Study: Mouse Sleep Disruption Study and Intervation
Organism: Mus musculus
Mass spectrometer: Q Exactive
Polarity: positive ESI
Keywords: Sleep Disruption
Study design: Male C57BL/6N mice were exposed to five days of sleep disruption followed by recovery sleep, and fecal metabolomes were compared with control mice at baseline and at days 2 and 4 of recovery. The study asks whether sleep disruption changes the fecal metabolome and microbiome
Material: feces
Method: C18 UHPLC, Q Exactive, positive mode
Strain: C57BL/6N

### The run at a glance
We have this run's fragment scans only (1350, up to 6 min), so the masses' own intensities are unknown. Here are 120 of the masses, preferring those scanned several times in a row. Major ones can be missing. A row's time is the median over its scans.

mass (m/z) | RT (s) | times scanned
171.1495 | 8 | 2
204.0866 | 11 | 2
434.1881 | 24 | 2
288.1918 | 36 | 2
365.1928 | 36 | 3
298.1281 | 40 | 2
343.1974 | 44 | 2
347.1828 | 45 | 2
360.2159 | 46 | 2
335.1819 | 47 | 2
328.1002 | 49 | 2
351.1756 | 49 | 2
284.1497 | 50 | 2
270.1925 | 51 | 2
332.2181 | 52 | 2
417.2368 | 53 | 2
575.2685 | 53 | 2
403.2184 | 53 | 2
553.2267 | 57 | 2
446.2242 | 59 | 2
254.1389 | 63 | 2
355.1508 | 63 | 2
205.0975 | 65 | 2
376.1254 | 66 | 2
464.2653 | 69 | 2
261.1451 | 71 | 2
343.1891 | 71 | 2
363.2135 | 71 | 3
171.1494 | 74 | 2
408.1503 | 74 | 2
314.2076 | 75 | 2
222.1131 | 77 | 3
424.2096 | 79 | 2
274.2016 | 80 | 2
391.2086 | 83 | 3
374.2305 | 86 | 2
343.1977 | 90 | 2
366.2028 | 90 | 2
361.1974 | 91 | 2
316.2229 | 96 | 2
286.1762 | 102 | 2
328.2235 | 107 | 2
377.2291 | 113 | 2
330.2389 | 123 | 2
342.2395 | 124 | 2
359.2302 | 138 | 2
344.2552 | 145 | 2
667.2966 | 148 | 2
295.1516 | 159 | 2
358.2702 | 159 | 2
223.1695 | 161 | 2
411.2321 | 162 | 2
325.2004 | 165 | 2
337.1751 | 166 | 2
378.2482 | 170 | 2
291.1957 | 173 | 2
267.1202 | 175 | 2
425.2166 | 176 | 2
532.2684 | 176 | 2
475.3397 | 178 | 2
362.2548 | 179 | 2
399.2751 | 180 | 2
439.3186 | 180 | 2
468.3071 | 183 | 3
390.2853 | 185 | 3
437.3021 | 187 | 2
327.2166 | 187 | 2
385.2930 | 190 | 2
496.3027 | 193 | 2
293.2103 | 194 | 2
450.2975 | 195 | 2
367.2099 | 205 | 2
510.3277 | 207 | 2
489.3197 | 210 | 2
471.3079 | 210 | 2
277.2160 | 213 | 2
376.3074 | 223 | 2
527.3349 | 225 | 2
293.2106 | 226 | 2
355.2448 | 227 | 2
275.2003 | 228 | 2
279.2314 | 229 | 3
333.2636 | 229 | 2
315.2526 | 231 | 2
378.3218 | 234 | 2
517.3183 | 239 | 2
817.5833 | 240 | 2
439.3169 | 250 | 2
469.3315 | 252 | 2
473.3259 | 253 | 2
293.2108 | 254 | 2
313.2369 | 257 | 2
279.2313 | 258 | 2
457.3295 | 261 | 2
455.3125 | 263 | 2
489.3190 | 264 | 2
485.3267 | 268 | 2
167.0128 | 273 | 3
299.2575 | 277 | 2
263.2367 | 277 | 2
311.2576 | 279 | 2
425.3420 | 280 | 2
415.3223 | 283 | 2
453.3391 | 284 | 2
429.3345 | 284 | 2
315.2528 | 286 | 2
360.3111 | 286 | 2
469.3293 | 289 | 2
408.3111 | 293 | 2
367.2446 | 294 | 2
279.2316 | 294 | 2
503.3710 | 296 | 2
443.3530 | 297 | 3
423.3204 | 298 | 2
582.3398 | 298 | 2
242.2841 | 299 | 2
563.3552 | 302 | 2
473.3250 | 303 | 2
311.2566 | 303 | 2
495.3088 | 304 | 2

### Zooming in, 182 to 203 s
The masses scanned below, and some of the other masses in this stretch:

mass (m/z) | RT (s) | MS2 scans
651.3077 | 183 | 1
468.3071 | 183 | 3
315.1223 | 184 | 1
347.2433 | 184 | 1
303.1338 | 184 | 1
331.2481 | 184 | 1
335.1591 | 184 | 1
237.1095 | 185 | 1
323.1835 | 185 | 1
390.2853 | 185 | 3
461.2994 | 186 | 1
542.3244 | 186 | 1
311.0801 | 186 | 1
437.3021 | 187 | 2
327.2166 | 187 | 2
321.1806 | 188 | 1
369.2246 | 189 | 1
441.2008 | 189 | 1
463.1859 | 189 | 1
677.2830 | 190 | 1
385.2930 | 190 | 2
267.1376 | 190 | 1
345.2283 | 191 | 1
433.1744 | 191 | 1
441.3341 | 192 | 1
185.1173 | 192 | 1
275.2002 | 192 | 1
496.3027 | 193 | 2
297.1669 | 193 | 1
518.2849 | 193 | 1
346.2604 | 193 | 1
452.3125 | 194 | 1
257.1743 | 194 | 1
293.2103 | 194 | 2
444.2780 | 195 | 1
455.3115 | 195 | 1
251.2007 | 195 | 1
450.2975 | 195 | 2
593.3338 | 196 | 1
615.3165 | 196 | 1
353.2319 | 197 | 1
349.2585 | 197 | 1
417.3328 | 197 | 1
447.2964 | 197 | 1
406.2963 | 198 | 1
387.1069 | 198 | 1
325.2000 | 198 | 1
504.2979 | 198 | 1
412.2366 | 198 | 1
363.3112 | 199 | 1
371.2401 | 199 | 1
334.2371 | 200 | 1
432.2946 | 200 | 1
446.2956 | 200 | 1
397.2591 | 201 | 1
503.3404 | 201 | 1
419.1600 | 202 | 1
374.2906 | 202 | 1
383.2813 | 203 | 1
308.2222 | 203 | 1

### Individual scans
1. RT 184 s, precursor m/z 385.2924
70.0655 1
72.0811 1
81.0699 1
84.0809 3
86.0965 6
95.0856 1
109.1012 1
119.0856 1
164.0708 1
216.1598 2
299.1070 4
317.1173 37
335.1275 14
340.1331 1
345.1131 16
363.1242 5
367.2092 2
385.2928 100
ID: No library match. No formula scored well. By mass alone: 86.0965 C5H12N+, 84.0809 C5H10N+. Commonly read as 86.0965 (leucine or isoleucine immonium), though other structures fit.

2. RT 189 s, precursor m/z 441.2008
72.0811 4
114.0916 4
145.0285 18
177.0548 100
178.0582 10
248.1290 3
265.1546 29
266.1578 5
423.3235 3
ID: C24H28N2O6, [M+H]+: Diferuloyl putrescine or an isomer (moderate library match). COc1cc(C=CC(=O)NCCCCNC(=O)C=Cc2ccc(O)c(OC)c2)ccc1O.
Peaks: m/z 145.0285 C9H5O2+; m/z 177.0548 C10H9O3+; m/z 248.1290 C14H18NO3+; m/z 265.1546 C14H21N2O3+

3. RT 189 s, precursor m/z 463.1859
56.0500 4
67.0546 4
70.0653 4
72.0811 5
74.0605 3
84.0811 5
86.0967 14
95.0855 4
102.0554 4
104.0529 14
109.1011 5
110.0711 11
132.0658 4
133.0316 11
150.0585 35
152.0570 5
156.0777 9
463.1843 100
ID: Appears at about the same time as scan 2, and together they fit one molecule, C24H28N2O6, as [M+H]+ there and [M+Na]+ here. So this ion is probably C24H28N2NaO6+.
Peaks: m/z 56.0500 C3H6N+; m/z 67.0546 C5H7+; m/z 70.0653 C4H8N+; m/z 72.0811 C4H10N+; m/z 74.0605 C3H8NO+; m/z 84.0811 C5H10N+; m/z 86.0967 C5H12N+; m/z 95.0855 C7H11+; m/z 102.0554 C4H8NO2+; m/z 109.1011 C8H13+; m/z 132.0658 C5H10NO3+; m/z 156.0777 C9H11NNa+; m/z 463.1843 C24H28N2NaO6+ precursor

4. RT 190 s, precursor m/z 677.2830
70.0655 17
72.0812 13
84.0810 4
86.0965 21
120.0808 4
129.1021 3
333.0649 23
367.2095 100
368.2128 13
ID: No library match. No formula scored well. By mass alone: 86.0965 C5H12N+, 72.0812 C4H10N+, 70.0655 C4H8N+. Commonly read as 86.0965 (leucine or isoleucine immonium), 70.0655 (proline immonium), though other structures fit.

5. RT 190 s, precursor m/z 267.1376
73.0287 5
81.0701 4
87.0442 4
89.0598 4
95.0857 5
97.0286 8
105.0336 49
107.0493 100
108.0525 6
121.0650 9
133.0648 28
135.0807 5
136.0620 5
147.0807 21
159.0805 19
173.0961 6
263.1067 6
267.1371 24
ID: Ion formula C18H19O2+; adduct and structure open. (p = 1.00).
Peaks: m/z 73.0287 C3H5O2+; m/z 87.0442 C4H7O2+; m/z 95.0857 C7H11+; m/z 97.0286 C5H5O2+; m/z 105.0336 C7H5O+; m/z 107.0493 C7H7O+; m/z 121.0650 C8H9O+; m/z 133.0648 C9H9O+; m/z 135.0807 C9H11O+; m/z 147.0807 C10H11O+; m/z 159.0805 C11H11O+; m/z 173.0961 C12H13O+ (loss of C6H6O); m/z 267.1371 C18H19O2+ precursor

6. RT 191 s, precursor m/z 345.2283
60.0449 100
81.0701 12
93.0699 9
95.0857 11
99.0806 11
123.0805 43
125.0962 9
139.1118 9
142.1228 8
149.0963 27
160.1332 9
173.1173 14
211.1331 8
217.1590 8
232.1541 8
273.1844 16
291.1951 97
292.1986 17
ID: Likely formula C18H32O6 ([M+H]+, ion C18H33O6+). (p = 0.88).
Chance of each structure for C18H32O6 [M+H]+: delta14-10-PhytoF, CCC(O)C=CC1OC(C(O)CCCCCCCC(=O)O)CC1O (0.06); FA 18:2+4O, CCC(O)C1CC(O)C(C=CC(O)CCCCCCCC(=O)O)O1 (0.05); delta14-9-PhytoF, CCC(O)C=CC(O)C1CC(O)C(CCCCCCCC(=O)O)O1 (0.04); something else (0.85)
Peaks: m/z 81.0701 C6H9+; m/z 93.0699 C7H9+; m/z 95.0857 C7H11+; m/z 99.0806 C6H11O+; m/z 123.0805 C8H11O+; m/z 125.0962 C8H13O+; m/z 139.1118 C9H15O+; m/z 149.0963 C10H13O+; m/z 173.1173 C9H17O3+; m/z 211.1331 C12H19O3+; m/z 217.1590 C15H21O+; m/z 273.1844 C18H25O2+; m/z 291.1951 C18H27O3+ (loss of 3 H2O)

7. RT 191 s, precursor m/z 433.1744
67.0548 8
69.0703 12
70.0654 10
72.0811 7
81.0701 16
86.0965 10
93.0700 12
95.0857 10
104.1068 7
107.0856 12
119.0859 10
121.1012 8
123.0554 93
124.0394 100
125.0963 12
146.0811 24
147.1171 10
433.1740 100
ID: Tentatively COc1cc(C=CC(=O)NCCCCNC(=O)C=Cc2ccc(O)cc2)ccc1O (C23H26N2O5, [M+Na]+). This ion alone may not settle the call. (p = 0.64).
Peaks: m/z 67.0548 C5H7+; m/z 69.0703 C5H9+; m/z 70.0654 C4H8N+; m/z 72.0811 C4H10N+; m/z 81.0701 C6H9+; m/z 86.0965 C5H12N+; m/z 93.0700 C7H9+; m/z 95.0857 C7H11+; m/z 104.1068 C5H14NO+; m/z 107.0856 C8H11+; m/z 119.0859 C9H11+; m/z 121.1012 C9H13+; m/z 123.0554 C6H7N2O+; m/z 124.0394 C6H6NO2+; m/z 125.0963 C8H13O+; m/z 146.0811 C6H12NO3+; m/z 147.1171 C11H15+; m/z 433.1740 C23H26N2NaO5+ precursor

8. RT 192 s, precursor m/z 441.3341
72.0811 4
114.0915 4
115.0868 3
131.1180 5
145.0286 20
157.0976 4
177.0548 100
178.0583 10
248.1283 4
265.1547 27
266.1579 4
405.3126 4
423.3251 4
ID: Best ion formula, uncertain: C29H45O3+. The call may need more than this one scan. (p = 0.58).
Peaks: m/z 145.0286 C9H5O2+; m/z 177.0548 C10H9O3+

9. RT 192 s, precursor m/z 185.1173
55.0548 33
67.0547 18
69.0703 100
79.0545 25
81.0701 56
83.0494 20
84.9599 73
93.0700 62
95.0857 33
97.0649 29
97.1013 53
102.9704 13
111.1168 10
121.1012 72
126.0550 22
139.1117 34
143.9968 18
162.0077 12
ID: Likely formula C10H16O3 ([M+H]+, ion C10H17O3+). (p = 0.74).
Chance of each structure: Sebacic acid, O=C(O)CCCCCCCCC(=O)O as [M+H-H2O]+ (0.07); oxacycloundecane-2,3-dione, O=C1CCCCCCCCOC1=O as [M+H]+ (0.07); 9-methyloxecane-2,8-dione, CC1COC(=O)CCCCCC1=O as [M+H]+ (0.05); oxacycloundecane-2,11-dione, O=C1CCCCCCCCC(=O)O1 as [M+H]+ (0.04); 3-pentyloxane-2,6-dione, CCCCCC1CCC(=O)OC1=O as [M+H]+ (0.03); something else (0.74)
Peaks: m/z 55.0548 C4H7+; m/z 67.0547 C5H7+; m/z 69.0703 C5H9+; m/z 79.0545 C6H7+; m/z 81.0701 C6H9+; m/z 83.0494 C5H7O+; m/z 93.0700 C7H9+ (loss of C3H8O3); m/z 95.0857 C7H11+ (loss of C3H6O3); m/z 97.0649 C6H9O+ (loss of C4H8O2); m/z 97.1013 C7H13+ (loss of C3H4O3); m/z 111.1168 C8H15+ (loss of C2H2O3); m/z 121.1012 C9H13+ (loss of CH2O2 + H2O); m/z 139.1117 C9H15O+ (loss of CH2O2)

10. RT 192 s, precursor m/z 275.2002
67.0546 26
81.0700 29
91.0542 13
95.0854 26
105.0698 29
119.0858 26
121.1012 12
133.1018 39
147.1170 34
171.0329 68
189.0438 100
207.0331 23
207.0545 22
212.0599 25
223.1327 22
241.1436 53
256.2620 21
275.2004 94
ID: Ion formula C18H27O2+; adduct and structure open. A better scan would help confirm this.

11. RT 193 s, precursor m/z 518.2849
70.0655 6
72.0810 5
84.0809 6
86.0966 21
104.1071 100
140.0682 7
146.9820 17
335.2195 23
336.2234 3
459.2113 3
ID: Likely formula C23H46NO8P ([M+Na]+, ion C23H46NNaO8P+). (p = 0.76). Likely class: Glycerophospholipids. A better scan would help confirm this.
Peaks: m/z 70.0655 C4H8N+; m/z 72.0810 C4H10N+; m/z 84.0809 C5H10N+; m/z 86.0966 C5H12N+; m/z 104.1071 C5H14NO+; m/z 140.0682 C5H11NNaO2+; m/z 146.9820 C2H5NaO4P+; m/z 335.2195 C18H32NaO4+

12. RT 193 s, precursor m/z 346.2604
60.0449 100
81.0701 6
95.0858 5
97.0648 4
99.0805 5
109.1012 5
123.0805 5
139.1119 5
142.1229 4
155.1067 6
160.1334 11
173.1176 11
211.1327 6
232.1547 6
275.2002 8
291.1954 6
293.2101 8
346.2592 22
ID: Best ion formula, uncertain: C18H36NO5+. A better scan would help confirm this. (p = 0.69).
Peaks: m/z 60.0449 C2H6NO+; m/z 81.0701 C6H9+; m/z 95.0858 C7H11+; m/z 99.0805 C6H11O+; m/z 109.1012 C8H13+; m/z 123.0805 C8H11O+; m/z 139.1119 C9H15O+; m/z 142.1229 C8H16NO+; m/z 155.1067 C9H15O2+; m/z 160.1334 C8H18NO2+; m/z 173.1176 C9H17O3+; m/z 232.1547 C11H22NO4+; m/z 275.2002 C18H27O2+; m/z 293.2101 C18H29O3+ (loss of 2 H2O + NH3); m/z 346.2592 C18H36NO5+ precursor

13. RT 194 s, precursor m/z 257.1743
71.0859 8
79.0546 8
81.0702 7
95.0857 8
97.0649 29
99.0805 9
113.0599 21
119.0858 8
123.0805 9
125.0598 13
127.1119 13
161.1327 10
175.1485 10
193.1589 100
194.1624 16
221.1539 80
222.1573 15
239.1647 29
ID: Ion formula C14H25O4+; adduct and structure open. (p = 1.00).
Peaks: m/z 71.0859 C5H11+; m/z 79.0546 C6H7+; m/z 81.0702 C6H9+; m/z 95.0857 C7H11+; m/z 97.0649 C6H9O+; m/z 99.0805 C6H11O+; m/z 113.0599 C6H9O2+; m/z 119.0858 C9H11+; m/z 123.0805 C8H11O+; m/z 125.0598 C7H9O2+; m/z 127.1119 C8H15O+; m/z 161.1327 C12H17+; m/z 175.1485 C13H19+; m/z 193.1589 C13H21O+ (loss of CH2O2 + H2O); m/z 221.1539 C14H21O2+ (loss of 2 H2O); m/z 239.1647 C14H23O3+ (loss of H2O)

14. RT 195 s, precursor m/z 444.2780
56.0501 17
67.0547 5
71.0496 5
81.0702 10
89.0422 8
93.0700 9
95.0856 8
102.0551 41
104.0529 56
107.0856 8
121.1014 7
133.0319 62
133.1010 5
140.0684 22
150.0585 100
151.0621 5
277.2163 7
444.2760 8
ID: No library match. Tentative formulas, best first: C23H42NO5S+, score 0.65. Under C23H42NO5S+: fragment formulas: 277.2163 C18H29O2+, 150.0585 C5H12NO2S+, 133.1010 C10H13+, 133.0319 C5H9O2S+, 121.1014 C9H13+, 107.0856 C8H11+, 104.0529 C4H10NS+, 102.0551 C4H8NO2+, 95.0856 C7H11+, 93.0700 C7H9+, 89.0422 C4H9S+, 81.0702 C6H9+, 71.0496 C4H7O+, 67.0547 C5H7+, 56.0501 C3H6N+.

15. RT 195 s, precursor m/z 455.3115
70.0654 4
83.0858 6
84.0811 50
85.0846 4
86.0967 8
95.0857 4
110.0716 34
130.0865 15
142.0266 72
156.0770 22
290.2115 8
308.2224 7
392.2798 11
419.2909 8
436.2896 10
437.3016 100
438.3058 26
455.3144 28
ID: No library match. No formula scored well. Losses from the precursor: H2O to 437.3016. By mass alone: 86.0967 C5H12N+, 84.0811 C5H10N+, 83.0858 C6H11+. Commonly read as 84.0811 (lysine or pipecolate immonium), though other structures fit.

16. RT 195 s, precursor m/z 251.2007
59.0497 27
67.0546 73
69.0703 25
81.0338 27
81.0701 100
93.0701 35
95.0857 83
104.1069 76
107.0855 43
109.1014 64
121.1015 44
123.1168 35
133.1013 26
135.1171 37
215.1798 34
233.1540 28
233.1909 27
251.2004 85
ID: Ion formula C16H27O2+; adduct and structure open. (p = 1.00).
Peaks: m/z 59.0497 C3H7O+; m/z 67.0546 C5H7+; m/z 69.0703 C5H9+; m/z 81.0338 C5H5O+; m/z 81.0701 C6H9+; m/z 93.0701 C7H9+; m/z 95.0857 C7H11+; m/z 107.0855 C8H11+; m/z 109.1014 C8H13+; m/z 121.1015 C9H13+; m/z 123.1168 C9H15+; m/z 133.1013 C10H13+; m/z 135.1171 C10H15+; m/z 215.1798 C16H23+ (loss of 2 H2O); m/z 233.1909 C16H25O+ (loss of H2O); m/z 251.2004 C16H27O2+ precursor

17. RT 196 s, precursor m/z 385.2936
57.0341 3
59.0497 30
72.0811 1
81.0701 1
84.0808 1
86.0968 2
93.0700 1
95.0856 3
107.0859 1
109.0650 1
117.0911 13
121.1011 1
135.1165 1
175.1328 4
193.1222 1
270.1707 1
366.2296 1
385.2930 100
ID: Best ion formula, uncertain: C22H41O5+. A better scan would help confirm this. (p = 0.71).
Peaks: m/z 57.0341 C3H5O+; m/z 59.0497 C3H7O+; m/z 81.0701 C6H9+; m/z 95.0856 C7H11+; m/z 117.0911 C6H13O2+; m/z 135.1165 C10H15+; m/z 175.1328 C9H19O3+; m/z 385.2930 C22H41O5+ precursor

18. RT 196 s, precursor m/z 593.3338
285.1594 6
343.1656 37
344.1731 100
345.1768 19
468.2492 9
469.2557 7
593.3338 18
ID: Likely formula C33H44N4O6 ([M+H]+, ion C33H45N4O6+). (p = 0.74).
Chance of each structure for C33H44N4O6 [M+H]+: CCC1=C(C)C(Cc2[nH]c(C=C3N=C(CC4NC(=O)C(C)C4CC)C(C)=C3CCC(=O)O)c(CCC(=O)O)c2C)NC1=O (in silico) (0.16); something else (0.84)
Peaks: m/z 285.1594 C17H21N2O2+; m/z 343.1656 C19H23N2O4+; m/z 344.1731 C19H24N2O4+•; m/z 468.2492 C26H34N3O5+; m/z 469.2557 C28H37O6+; m/z 593.3338 C33H45N4O6+ precursor

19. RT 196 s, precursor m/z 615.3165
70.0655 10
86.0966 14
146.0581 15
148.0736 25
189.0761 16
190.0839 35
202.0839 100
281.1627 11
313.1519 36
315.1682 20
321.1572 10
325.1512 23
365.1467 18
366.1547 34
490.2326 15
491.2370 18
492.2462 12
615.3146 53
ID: Comes out with scan 18, and together they fit one molecule, C33H44N4O6, as [M+H]+ there and [M+Na]+ here. Tentatively Urobilinogen, CCC1=C(C)C(Cc2[nH]c(Cc3[nH]c(CC4NC(=O)C(C)=C4CC)c(C)c3CCC(=O)O)c(CCC(=O)O)c2C)NC1=O (C33H44N4O6, [M+Na]+). (p = 0.64). Likely class: Tetrapyrroles and derivatives.
Chance of each structure for C33H44N4O6 [M+Na]+: Urobilinogen, CCC1=C(C)C(Cc2[nH]c(Cc3[nH]c(CC4NC(=O)C(C)=C4CC)c(C)c3CCC(=O)O)c(CCC(=O)O)c2C)NC1=O (0.64); CCC1=C(C)C(Cc2[nH]c(Cc3[nH]c(CC4NC(=O)C(CC)=C4C)c(C)c3CCC(=O)O)c(CCC(=O)O)c2C)NC1=O (0.04); something else (0.32)
Peaks: m/z 70.0655 C4H8N+; m/z 86.0966 C5H12N+; m/z 146.0581 C7H9NNaO+; m/z 148.0736 C7H11NNaO+; m/z 190.0839 C9H13NNaO2+; m/z 202.0839 C10H13NNaO2+; m/z 491.2370 C26H34N3NaO5+•; m/z 492.2462 C26H35N3NaO5+; m/z 615.3146 C33H44N4NaO6+ precursor

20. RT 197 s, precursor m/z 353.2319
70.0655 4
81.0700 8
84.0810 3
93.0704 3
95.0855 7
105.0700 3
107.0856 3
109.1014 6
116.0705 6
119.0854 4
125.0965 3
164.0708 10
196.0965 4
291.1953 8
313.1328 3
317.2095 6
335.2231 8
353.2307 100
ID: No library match. No formula scored well. Losses from the precursor: H2O to 335.2231, 2 H2O to 317.2095. By mass alone: 119.0854 C9H11+, 116.0705 C5H10NO2+, 109.1014 C8H13+, 107.0856 C8H11+, 105.0700 C8H9+, 95.0855 C7H11+, 93.0704 C7H9+, 84.0810 C5H10N+, 81.0700 C6H9+, 70.0655 C4H8N+. Commonly read as 84.0810 (lysine or pipecolate immonium), 70.0655 (proline immonium), though other structures fit.

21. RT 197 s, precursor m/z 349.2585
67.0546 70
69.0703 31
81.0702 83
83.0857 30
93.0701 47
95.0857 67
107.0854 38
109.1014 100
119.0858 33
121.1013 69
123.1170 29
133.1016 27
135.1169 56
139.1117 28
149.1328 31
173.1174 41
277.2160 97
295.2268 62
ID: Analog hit: FA 18:1;O2 | [M+H]+ | delta +34.0055 | +H2O2. 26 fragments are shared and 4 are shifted. Ion C18H37O6+, neutral C18H36O6. The scaffold is a hypothesis.
Peaks: m/z 67.0546 C5H7+; m/z 69.0703 C5H9+; m/z 81.0702 C6H9+; m/z 83.0857 C6H11+; m/z 93.0701 C7H9+; m/z 95.0857 C7H11+; m/z 107.0854 C8H11+; m/z 109.1014 C8H13+; m/z 119.0858 C9H11+; m/z 121.1013 C9H13+; m/z 123.1170 C9H15+; m/z 135.1169 C10H15+; m/z 139.1117 C9H15O+; m/z 149.1328 C11H17+; m/z 173.1174 C9H17O3+; m/z 295.2268 C18H31O3+ (loss of 3 H2O)

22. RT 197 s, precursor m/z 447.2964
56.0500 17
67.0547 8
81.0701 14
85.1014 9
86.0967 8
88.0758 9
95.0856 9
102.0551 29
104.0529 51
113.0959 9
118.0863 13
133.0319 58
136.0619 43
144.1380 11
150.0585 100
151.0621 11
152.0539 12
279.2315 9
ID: Likely formula C23H43NO5S ([M+H]+, ion C23H44NO5S+). The selected precursor is its M+1 isotope peak. (p = 0.72)

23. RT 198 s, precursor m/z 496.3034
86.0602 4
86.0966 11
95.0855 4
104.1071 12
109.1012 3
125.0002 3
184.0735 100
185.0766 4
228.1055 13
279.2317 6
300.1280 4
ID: Comes out with scan 11, and together they fit one molecule, C23H46NO8P, as [M+Na]+ there and [M+H]+ here. Probably PC 15:0, C23H46NO8P, as [M+H]+. (p = 0.90).
Peaks: m/z 86.0966 C5H12N+; m/z 104.1071 C5H14NO+; m/z 184.0735 C5H15NO4P+; m/z 279.2317 C18H31O2+

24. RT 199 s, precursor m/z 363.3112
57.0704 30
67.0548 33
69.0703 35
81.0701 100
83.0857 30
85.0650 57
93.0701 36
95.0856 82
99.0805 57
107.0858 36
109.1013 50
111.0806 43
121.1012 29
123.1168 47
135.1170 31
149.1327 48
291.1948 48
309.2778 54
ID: Likely formula C20H42O5 ([M+H]+, ion C20H43O5+). (p = 0.91).
Peaks: m/z 57.0704 C4H9+; m/z 67.0548 C5H7+; m/z 69.0703 C5H9+; m/z 81.0701 C6H9+; m/z 83.0857 C6H11+; m/z 85.0650 C5H9O+; m/z 93.0701 C7H9+; m/z 95.0856 C7H11+; m/z 99.0805 C6H11O+; m/z 107.0858 C8H11+; m/z 109.1013 C8H13+; m/z 111.0806 C7H11O+; m/z 121.1012 C9H13+; m/z 123.1168 C9H15+; m/z 135.1170 C10H15+; m/z 149.1327 C11H17+; m/z 309.2778 C20H37O2+ (loss of 3 H2O)

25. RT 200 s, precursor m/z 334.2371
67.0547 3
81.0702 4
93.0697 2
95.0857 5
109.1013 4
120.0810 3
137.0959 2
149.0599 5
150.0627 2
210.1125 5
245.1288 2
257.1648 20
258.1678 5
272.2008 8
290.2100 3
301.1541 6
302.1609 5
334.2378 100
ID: Best ion formula, uncertain: C20H32NO3+. (p = 0.89).
Peaks: m/z 67.0547 C5H7+; m/z 81.0702 C6H9+; m/z 93.0697 C7H9+; m/z 95.0857 C7H11+; m/z 109.1013 C8H13+; m/z 120.0810 C8H10N+; m/z 137.0959 C9H13O+; m/z 149.0599 C9H9O2+; m/z 210.1125 C11H16NO3+; m/z 272.2008 C18H26NO+ (loss of C2H6O2); m/z 290.2100 C18H28NO2+ (loss of C2H4O); m/z 334.2378 C20H32NO3+ precursor

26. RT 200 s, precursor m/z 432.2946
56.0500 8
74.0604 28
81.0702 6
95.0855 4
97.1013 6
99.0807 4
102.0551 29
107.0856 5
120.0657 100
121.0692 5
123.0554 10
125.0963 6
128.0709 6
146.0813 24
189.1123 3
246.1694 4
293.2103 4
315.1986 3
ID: Best formula C22H41NO7 as [M+H]+; not identified further.
Peaks: m/z 56.0500 C3H6N+; m/z 74.0604 C3H8NO+; m/z 81.0702 C6H9+; m/z 97.1013 C7H13+; m/z 99.0807 C6H11O+; m/z 102.0551 C4H8NO2+; m/z 107.0856 C8H11+; m/z 120.0657 C4H10NO3+; m/z 125.0963 C8H13O+; m/z 128.0709 C6H10NO2+; m/z 146.0813 C6H12NO3+; m/z 246.1694 C12H24NO4+

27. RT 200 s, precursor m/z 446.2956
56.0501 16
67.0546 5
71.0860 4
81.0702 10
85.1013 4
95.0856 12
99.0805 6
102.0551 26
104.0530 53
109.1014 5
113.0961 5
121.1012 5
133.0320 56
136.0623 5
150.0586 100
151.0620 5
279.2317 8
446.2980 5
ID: Likely formula C23H43NO5S ([M+H]+, ion C23H44NO5S+). (p = 0.92).
Peaks: m/z 56.0501 C3H6N+; m/z 67.0546 C5H7+; m/z 71.0860 C5H11+; m/z 81.0702 C6H9+; m/z 85.1013 C6H13+; m/z 95.0856 C7H11+; m/z 99.0805 C6H11O+; m/z 102.0551 C4H8NO2+; m/z 104.0530 C4H10NS+; m/z 109.1014 C8H13+; m/z 113.0961 C7H13O+; m/z 121.1012 C9H13+; m/z 133.0320 C5H9O2S+; m/z 150.0586 C5H12NO2S+; m/z 279.2317 C18H31O2+; m/z 446.2980 C23H44NO5S+ precursor

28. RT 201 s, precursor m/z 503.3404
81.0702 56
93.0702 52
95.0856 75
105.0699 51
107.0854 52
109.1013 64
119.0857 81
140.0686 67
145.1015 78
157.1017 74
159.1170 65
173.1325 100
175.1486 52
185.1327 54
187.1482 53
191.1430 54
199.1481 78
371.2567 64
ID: Likely formula C30H46O6 ([M+H]+, ion C30H47O6+). (p = 0.71).
Peaks: m/z 81.0702 C6H9+; m/z 93.0702 C7H9+; m/z 95.0856 C7H11+; m/z 105.0699 C8H9+; m/z 107.0854 C8H11+; m/z 109.1013 C8H13+; m/z 119.0857 C9H11+; m/z 145.1015 C11H13+; m/z 157.1017 C12H13+; m/z 159.1170 C12H15+; m/z 173.1325 C13H17+; m/z 175.1486 C13H19+; m/z 185.1327 C14H17+; m/z 187.1482 C14H19+; m/z 191.1430 C13H19O+; m/z 199.1481 C15H19+; m/z 371.2567 C24H35O3+

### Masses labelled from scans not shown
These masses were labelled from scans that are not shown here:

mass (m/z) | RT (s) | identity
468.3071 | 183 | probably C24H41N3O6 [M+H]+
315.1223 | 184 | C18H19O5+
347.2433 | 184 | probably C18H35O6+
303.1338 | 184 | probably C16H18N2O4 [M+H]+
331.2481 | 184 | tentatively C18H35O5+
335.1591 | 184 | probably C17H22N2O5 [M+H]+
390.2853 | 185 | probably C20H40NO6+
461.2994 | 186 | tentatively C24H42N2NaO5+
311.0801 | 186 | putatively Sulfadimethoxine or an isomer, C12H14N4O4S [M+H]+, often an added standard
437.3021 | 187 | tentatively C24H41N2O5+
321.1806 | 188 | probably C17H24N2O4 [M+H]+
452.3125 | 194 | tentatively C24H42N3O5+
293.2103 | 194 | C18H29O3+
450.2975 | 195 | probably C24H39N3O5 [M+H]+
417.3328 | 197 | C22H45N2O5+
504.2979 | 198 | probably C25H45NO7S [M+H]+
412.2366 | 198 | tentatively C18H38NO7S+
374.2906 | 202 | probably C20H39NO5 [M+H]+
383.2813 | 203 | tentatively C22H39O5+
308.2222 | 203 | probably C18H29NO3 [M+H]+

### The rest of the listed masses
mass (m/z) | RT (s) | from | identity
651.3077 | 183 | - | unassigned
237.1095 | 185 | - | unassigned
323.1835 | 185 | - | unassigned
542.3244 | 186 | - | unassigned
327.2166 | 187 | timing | probably [M+H-H2O]+ of the molecule that gives 345.2283 (C18H32O6)
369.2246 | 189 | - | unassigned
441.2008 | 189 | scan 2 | tentatively Diferuloyl putrescine or an isomer, C24H28N2O6 [M+H]+
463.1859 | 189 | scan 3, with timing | probably [M+Na]+ of the molecule that gives 441.2008 (tentatively Diferuloyl putrescine or an isomer)
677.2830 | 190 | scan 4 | unassigned
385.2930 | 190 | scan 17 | tentatively C22H41O5+
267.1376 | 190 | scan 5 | C18H19O2+
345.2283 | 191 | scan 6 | probably C18H32O6 [M+H]+
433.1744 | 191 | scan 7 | tentatively COc1cc(C=CC(=O)NCCCCNC(=O)C=Cc2ccc(O)cc2)ccc1O, C23H26N2O5 [M+Na]+
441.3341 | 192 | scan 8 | tentatively C29H45O3+
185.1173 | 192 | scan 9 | probably C10H16O3 [M+H]+
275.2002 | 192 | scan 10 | probably C18H27O2+
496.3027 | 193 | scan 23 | likely PC 15:0, C23H46NO8P [M+H]+
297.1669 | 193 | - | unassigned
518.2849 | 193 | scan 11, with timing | probably [M+Na]+ of the molecule that gives 496.3027 (likely PC 15:0)
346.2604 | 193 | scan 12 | tentatively C18H36NO5+
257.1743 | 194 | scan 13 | C14H25O4+
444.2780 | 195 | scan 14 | unassigned
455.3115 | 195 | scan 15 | unassigned
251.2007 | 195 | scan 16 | C16H27O2+
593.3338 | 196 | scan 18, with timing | probably [M+H]+ of the molecule that gives 615.3165 (tentatively Urobilinogen)
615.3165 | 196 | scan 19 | tentatively Urobilinogen, C33H44N4O6 [M+Na]+
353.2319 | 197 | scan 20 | unassigned
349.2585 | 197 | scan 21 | probably C18H36O6 [M+H]+
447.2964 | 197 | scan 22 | perhaps an isotope peak of C23H44NO5S+
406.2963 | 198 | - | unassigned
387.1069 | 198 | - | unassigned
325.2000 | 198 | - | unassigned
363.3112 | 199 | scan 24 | probably C20H42O5 [M+H]+
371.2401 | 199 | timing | probably [M+Na]+ of the molecule that gives 349.2585 (C18H36O6)
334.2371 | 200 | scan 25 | tentatively C20H32NO3+
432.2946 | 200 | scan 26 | probably C22H41NO7 [M+H]+
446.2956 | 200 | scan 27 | probably C23H43NO5S [M+H]+
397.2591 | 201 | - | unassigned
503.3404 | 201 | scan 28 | probably C30H46O6 [M+H]+
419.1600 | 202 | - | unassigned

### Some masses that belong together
- At 189 s, 2 masses probably come from one molecule, tentatively Diferuloyl putrescine or an isomer (C24H28N2O6): 441.2008 [M+H]+ and 463.1859 [M+Na]+.
- At 191 s, 2 masses probably come from one molecule, C18H32O6: 345.2283 [M+H]+ and 327.2166 [M+H-H2O]+.
- At 193 s, 2 masses probably come from one molecule, likely PC 15:0 (C23H46NO8P): 496.3027 [M+H]+ and 518.2849 [M+Na]+.
- At 196 s, 2 masses probably come from one molecule, tentatively Urobilinogen (C33H44N4O6): 615.3165 [M+Na]+ and 593.3338 [M+H]+.
- At 197 s, 2 masses probably come from one molecule, C18H36O6: 349.2585 [M+H]+ and 371.2401 [M+Na]+.